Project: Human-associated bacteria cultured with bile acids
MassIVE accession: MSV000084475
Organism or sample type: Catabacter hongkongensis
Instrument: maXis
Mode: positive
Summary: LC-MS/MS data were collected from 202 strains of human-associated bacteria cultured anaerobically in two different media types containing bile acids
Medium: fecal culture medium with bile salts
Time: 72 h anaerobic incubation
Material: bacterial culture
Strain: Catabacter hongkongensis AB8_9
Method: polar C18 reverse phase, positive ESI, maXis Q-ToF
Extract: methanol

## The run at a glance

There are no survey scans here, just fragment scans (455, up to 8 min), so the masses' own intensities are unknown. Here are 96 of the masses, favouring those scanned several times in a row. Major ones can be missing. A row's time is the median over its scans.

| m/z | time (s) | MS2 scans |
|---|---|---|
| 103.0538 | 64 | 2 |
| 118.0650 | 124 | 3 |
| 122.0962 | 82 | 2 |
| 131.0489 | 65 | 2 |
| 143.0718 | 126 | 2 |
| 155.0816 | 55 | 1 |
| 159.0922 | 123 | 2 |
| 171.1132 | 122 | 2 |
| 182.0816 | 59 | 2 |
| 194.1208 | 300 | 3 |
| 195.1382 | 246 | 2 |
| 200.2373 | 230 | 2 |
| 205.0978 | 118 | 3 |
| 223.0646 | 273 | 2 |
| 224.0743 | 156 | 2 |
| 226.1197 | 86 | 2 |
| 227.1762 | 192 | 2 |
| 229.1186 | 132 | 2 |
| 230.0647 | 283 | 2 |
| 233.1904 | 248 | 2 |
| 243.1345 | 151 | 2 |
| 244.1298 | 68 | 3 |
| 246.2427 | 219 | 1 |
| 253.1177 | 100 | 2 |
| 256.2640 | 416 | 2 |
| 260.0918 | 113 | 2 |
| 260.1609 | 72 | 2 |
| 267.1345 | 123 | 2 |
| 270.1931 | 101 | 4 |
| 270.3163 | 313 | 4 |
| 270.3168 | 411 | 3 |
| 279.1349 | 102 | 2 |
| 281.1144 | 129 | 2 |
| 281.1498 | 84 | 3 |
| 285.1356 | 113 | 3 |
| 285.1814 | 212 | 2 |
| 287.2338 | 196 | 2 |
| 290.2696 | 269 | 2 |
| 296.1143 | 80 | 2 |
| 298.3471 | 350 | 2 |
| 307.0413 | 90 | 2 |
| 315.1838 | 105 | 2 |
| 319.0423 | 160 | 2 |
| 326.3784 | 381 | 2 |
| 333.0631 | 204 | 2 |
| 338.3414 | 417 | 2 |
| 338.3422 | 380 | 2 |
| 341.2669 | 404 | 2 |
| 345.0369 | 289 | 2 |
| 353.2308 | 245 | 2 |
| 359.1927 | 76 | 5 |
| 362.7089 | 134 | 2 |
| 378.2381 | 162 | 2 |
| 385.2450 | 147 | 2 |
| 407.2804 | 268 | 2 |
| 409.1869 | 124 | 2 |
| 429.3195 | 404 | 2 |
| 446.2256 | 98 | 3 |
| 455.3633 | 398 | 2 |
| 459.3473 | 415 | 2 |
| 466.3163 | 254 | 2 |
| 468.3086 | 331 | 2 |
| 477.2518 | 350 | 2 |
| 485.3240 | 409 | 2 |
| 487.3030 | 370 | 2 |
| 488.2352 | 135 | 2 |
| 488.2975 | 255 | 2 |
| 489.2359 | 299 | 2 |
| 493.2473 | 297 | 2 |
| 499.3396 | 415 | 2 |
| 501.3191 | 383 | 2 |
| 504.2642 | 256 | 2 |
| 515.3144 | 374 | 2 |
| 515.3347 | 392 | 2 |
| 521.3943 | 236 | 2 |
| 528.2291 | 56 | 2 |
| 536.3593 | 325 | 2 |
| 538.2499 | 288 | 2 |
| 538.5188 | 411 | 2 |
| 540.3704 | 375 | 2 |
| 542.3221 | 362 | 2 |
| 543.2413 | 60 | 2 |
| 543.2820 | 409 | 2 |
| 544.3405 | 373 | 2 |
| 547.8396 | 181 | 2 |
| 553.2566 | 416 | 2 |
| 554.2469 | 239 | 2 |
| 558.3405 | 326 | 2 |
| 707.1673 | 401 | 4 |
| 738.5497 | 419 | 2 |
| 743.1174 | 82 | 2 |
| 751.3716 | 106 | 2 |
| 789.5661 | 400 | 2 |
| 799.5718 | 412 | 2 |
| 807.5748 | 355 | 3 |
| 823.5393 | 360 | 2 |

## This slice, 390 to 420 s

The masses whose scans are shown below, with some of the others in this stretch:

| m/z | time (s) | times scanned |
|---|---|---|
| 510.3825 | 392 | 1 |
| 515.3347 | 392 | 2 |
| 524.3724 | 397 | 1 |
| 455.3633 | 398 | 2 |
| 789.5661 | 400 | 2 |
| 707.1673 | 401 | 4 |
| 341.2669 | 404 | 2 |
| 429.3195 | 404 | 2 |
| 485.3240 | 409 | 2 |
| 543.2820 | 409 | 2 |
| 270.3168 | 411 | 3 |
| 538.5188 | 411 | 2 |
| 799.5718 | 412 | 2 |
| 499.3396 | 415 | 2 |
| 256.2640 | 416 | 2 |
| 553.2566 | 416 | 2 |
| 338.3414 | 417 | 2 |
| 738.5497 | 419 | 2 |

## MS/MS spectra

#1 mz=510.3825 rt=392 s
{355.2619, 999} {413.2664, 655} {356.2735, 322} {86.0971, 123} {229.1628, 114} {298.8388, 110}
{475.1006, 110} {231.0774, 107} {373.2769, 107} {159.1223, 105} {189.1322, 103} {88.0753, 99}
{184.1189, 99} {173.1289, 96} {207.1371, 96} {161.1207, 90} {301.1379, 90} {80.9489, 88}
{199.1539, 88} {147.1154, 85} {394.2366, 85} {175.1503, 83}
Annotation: Low-mass fragments fit 88.0753 C4H10NO+, 86.0971 C5H12N+.

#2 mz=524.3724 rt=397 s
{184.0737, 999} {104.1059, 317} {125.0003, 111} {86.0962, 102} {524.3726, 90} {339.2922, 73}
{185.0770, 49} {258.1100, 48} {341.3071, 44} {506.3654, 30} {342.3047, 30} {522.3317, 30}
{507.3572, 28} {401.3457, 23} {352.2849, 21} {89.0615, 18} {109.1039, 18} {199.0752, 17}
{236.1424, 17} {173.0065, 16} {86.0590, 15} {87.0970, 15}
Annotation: Fragments are those of a lysophosphatidylcholine. Mass fits LPC 18:0, C26H54NO7P, as [M+H]+.
Peaks: 86.0962 C5H12N+; 104.1059 C5H14NO+; 125.0003 C2H6O4P+; 184.0737 C5H15NO4P+; 258.1100 C8H21NO6P+; 524.3726 C26H55NO7P+ precursor

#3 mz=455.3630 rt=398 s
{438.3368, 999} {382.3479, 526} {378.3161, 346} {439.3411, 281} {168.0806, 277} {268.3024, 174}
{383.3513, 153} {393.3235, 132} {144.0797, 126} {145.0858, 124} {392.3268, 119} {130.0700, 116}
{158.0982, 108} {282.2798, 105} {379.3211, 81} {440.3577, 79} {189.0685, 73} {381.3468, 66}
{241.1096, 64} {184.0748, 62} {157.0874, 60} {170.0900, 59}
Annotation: Ion C29H47N2O2+, likely [M+H]+ of C29H46N2O2; structure open.
Structure candidates for C29H46N2O2 [M+H]+, most likely first: CCCCCCCCCCCCCCCCCC1NC(C(=O)O)Cc2c1[nH]c1ccccc21 (in silico) (0.20); other (0.80)
Peaks: 144.0797 C10H10N+; 168.0806 C12H10N+; 184.0748 C12H10NO+; 189.0685 C15H9+; 282.2798 C18H36NO+; 378.3161 C27H40N+ (loss of C2H7NO2); 382.3479 C27H44N+ (loss of C2H3NO2); 393.3235 C27H41N2+ (loss of C2H6O2); 438.3368 C29H44NO2+ (loss of NH3)

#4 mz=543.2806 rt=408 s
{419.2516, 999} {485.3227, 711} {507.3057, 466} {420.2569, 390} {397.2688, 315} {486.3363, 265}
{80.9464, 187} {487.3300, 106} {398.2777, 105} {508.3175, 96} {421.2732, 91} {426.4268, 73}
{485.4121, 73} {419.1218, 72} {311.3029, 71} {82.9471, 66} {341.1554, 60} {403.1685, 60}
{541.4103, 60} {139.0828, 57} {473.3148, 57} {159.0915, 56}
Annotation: Neutral losses: HCl to 507.3057. Low-mass fragments fit 159.0915 C10H11N2+.

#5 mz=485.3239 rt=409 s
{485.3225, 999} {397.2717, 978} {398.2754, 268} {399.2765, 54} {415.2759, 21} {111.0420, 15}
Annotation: Ion C28H46NaO5+, likely [M+Na]+ of C28H46O5; structure open.
Structure candidates for C28H46O5 [M+Na]+, most likely first: CCCC(=O)OC1CCC2(C)C(C1)CC(O)C1C2CCC2(C)C(C(C)CCC(=O)O)CCC12 (in silico) (0.06); CC(CCC(=O)OCC=CCO)C1CCC2C3CCC4CC(O)CCC4(C)C3CC(O)C12C (0.04); CCCC(=O)OC1CCC2(C)C(CCC3C2CC(O)C2(C)C(C(C)CCC(=O)O)CCC32)C1 (in silico) (0.04); other (0.86)

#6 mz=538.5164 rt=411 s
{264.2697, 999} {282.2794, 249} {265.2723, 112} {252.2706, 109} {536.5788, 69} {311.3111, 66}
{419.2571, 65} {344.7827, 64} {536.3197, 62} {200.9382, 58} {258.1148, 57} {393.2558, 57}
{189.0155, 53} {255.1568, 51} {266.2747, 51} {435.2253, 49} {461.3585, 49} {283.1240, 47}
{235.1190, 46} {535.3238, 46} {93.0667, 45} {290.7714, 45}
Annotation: Cer 18:1;O2/16:0, C34H67NO3, [M+H]+; ceramide by its class-specific fragments.
Peaks: 264.2697 C18H34N+; 282.2794 C18H36NO+

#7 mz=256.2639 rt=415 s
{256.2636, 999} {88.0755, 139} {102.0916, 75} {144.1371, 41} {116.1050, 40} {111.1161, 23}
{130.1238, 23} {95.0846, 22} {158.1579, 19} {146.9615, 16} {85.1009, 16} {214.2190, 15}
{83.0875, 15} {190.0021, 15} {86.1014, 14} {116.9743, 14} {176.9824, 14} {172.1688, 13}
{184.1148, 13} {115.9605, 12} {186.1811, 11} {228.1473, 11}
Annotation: The ion is C16H34NO+.
Peaks: 85.1009 C6H13+; 88.0755 C4H10NO+; 95.0846 C7H11+; 102.0916 C5H12NO+; 111.1161 C8H15+; 144.1371 C8H18NO+; 172.1688 C10H22NO+ (loss of C6H12); 256.2636 C16H34NO+ precursor

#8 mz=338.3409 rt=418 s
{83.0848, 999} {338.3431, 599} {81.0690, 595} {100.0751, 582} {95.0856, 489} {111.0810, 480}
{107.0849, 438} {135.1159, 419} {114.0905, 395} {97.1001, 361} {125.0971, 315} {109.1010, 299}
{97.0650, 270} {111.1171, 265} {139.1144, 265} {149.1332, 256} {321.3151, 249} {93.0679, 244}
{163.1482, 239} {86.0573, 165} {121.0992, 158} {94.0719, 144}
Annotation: The ion is C22H44NO+.
Peaks: 81.0690 C6H9+; 83.0848 C6H11+; 95.0856 C7H11+; 97.0650 C6H9O+; 97.1001 C7H13+; 100.0751 C5H10NO+; 107.0849 C8H11+; 109.1010 C8H13+; 111.0810 C7H11O+; 111.1171 C8H15+; 114.0905 C6H12NO+; 125.0971 C8H13O+; 135.1159 C10H15+; 149.1332 C11H17+; 163.1482 C12H19+; 321.3151 C22H41O+ (loss of NH3); 338.3431 C22H44NO+ precursor

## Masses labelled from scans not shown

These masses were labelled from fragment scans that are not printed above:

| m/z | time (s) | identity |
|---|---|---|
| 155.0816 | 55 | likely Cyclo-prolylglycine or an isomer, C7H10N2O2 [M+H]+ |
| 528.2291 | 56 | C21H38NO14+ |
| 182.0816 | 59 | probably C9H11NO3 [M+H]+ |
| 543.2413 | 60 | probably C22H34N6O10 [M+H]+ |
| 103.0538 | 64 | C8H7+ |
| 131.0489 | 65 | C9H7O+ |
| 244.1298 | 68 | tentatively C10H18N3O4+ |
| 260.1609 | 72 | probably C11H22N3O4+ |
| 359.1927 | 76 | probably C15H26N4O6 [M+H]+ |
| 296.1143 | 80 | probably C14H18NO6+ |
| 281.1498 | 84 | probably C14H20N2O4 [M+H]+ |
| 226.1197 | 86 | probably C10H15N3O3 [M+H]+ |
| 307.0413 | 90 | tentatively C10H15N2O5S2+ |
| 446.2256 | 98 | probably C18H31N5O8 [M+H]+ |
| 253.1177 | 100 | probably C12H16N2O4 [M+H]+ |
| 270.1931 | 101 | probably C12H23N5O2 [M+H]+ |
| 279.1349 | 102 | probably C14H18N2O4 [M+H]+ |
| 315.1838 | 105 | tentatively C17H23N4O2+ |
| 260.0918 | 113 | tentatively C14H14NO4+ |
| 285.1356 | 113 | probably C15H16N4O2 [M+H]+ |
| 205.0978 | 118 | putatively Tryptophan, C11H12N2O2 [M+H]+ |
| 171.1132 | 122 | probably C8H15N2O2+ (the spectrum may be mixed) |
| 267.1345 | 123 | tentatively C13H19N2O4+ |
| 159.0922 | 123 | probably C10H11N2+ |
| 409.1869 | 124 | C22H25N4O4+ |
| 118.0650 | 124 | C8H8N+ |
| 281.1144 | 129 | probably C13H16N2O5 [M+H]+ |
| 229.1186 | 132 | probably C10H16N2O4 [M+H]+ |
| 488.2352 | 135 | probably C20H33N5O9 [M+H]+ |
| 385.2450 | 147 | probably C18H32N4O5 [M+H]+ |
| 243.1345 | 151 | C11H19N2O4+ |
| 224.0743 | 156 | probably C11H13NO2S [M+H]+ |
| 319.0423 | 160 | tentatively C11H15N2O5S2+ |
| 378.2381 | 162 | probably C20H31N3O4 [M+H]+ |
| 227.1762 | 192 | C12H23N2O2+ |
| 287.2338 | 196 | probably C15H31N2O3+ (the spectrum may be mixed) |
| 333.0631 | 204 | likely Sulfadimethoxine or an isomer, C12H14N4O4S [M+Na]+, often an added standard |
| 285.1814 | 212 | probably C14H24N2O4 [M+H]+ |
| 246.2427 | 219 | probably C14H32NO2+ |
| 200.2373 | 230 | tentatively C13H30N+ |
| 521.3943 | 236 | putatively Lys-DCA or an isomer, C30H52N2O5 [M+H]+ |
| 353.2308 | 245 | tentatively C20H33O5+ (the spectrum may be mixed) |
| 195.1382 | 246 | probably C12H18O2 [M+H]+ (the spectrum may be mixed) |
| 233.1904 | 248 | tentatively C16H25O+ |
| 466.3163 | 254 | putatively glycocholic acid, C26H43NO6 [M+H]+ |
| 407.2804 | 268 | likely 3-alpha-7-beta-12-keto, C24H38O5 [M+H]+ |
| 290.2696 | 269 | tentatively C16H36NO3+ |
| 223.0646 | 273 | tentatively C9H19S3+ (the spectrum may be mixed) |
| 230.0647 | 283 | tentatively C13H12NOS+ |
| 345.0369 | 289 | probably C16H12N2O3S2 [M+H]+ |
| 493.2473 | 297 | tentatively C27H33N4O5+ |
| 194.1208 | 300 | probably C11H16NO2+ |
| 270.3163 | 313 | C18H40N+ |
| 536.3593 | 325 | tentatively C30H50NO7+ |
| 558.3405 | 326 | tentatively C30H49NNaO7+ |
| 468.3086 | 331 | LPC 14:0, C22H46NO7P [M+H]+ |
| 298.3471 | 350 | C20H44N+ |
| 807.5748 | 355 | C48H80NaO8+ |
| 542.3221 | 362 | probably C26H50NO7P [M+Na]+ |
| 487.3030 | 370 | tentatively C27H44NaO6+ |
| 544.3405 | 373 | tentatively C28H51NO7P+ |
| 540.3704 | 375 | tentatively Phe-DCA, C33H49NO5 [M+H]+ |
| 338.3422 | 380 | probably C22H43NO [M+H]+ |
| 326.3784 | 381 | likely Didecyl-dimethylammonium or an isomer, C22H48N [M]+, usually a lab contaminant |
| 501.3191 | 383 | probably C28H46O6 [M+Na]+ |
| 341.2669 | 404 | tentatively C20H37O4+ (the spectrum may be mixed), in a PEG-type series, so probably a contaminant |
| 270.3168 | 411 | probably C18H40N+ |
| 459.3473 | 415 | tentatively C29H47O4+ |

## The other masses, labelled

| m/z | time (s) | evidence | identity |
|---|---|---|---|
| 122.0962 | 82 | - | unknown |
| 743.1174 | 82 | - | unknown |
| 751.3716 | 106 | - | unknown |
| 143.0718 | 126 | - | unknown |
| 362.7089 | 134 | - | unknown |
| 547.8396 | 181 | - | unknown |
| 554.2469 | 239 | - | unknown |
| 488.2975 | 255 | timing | probably [M+Na]+ of the molecule that gives 466.3163 (putatively glycocholic acid) |
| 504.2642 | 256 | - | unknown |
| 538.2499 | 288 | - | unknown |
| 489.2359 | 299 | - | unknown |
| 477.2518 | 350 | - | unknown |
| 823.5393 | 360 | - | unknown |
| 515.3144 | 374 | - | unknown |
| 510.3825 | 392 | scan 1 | unknown |
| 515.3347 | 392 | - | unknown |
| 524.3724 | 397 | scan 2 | LPC 18:0, C26H54NO7P [M+H]+ |
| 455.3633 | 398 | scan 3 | probably C29H46N2O2 [M+H]+ |
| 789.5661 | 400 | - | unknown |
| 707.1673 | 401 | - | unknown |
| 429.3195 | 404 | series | probably an ethoxylated polymer, one of a series with steps of C2H4O |
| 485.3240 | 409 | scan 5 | probably C28H46O5 [M+Na]+ |
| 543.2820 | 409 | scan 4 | unknown |
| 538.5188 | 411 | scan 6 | Cer 18:1;O2/16:0, C34H67NO3 [M+H]+ |
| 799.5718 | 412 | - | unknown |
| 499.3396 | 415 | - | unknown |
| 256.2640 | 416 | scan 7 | C16H34NO+ |
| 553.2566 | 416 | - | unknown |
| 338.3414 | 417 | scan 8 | C22H44NO+ |
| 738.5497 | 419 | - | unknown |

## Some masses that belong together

- At 254 s, 2 masses probably come from one molecule, putatively glycocholic acid (C26H43NO6): 466.3163 [M+H]+ and 488.2975 [M+Na]+.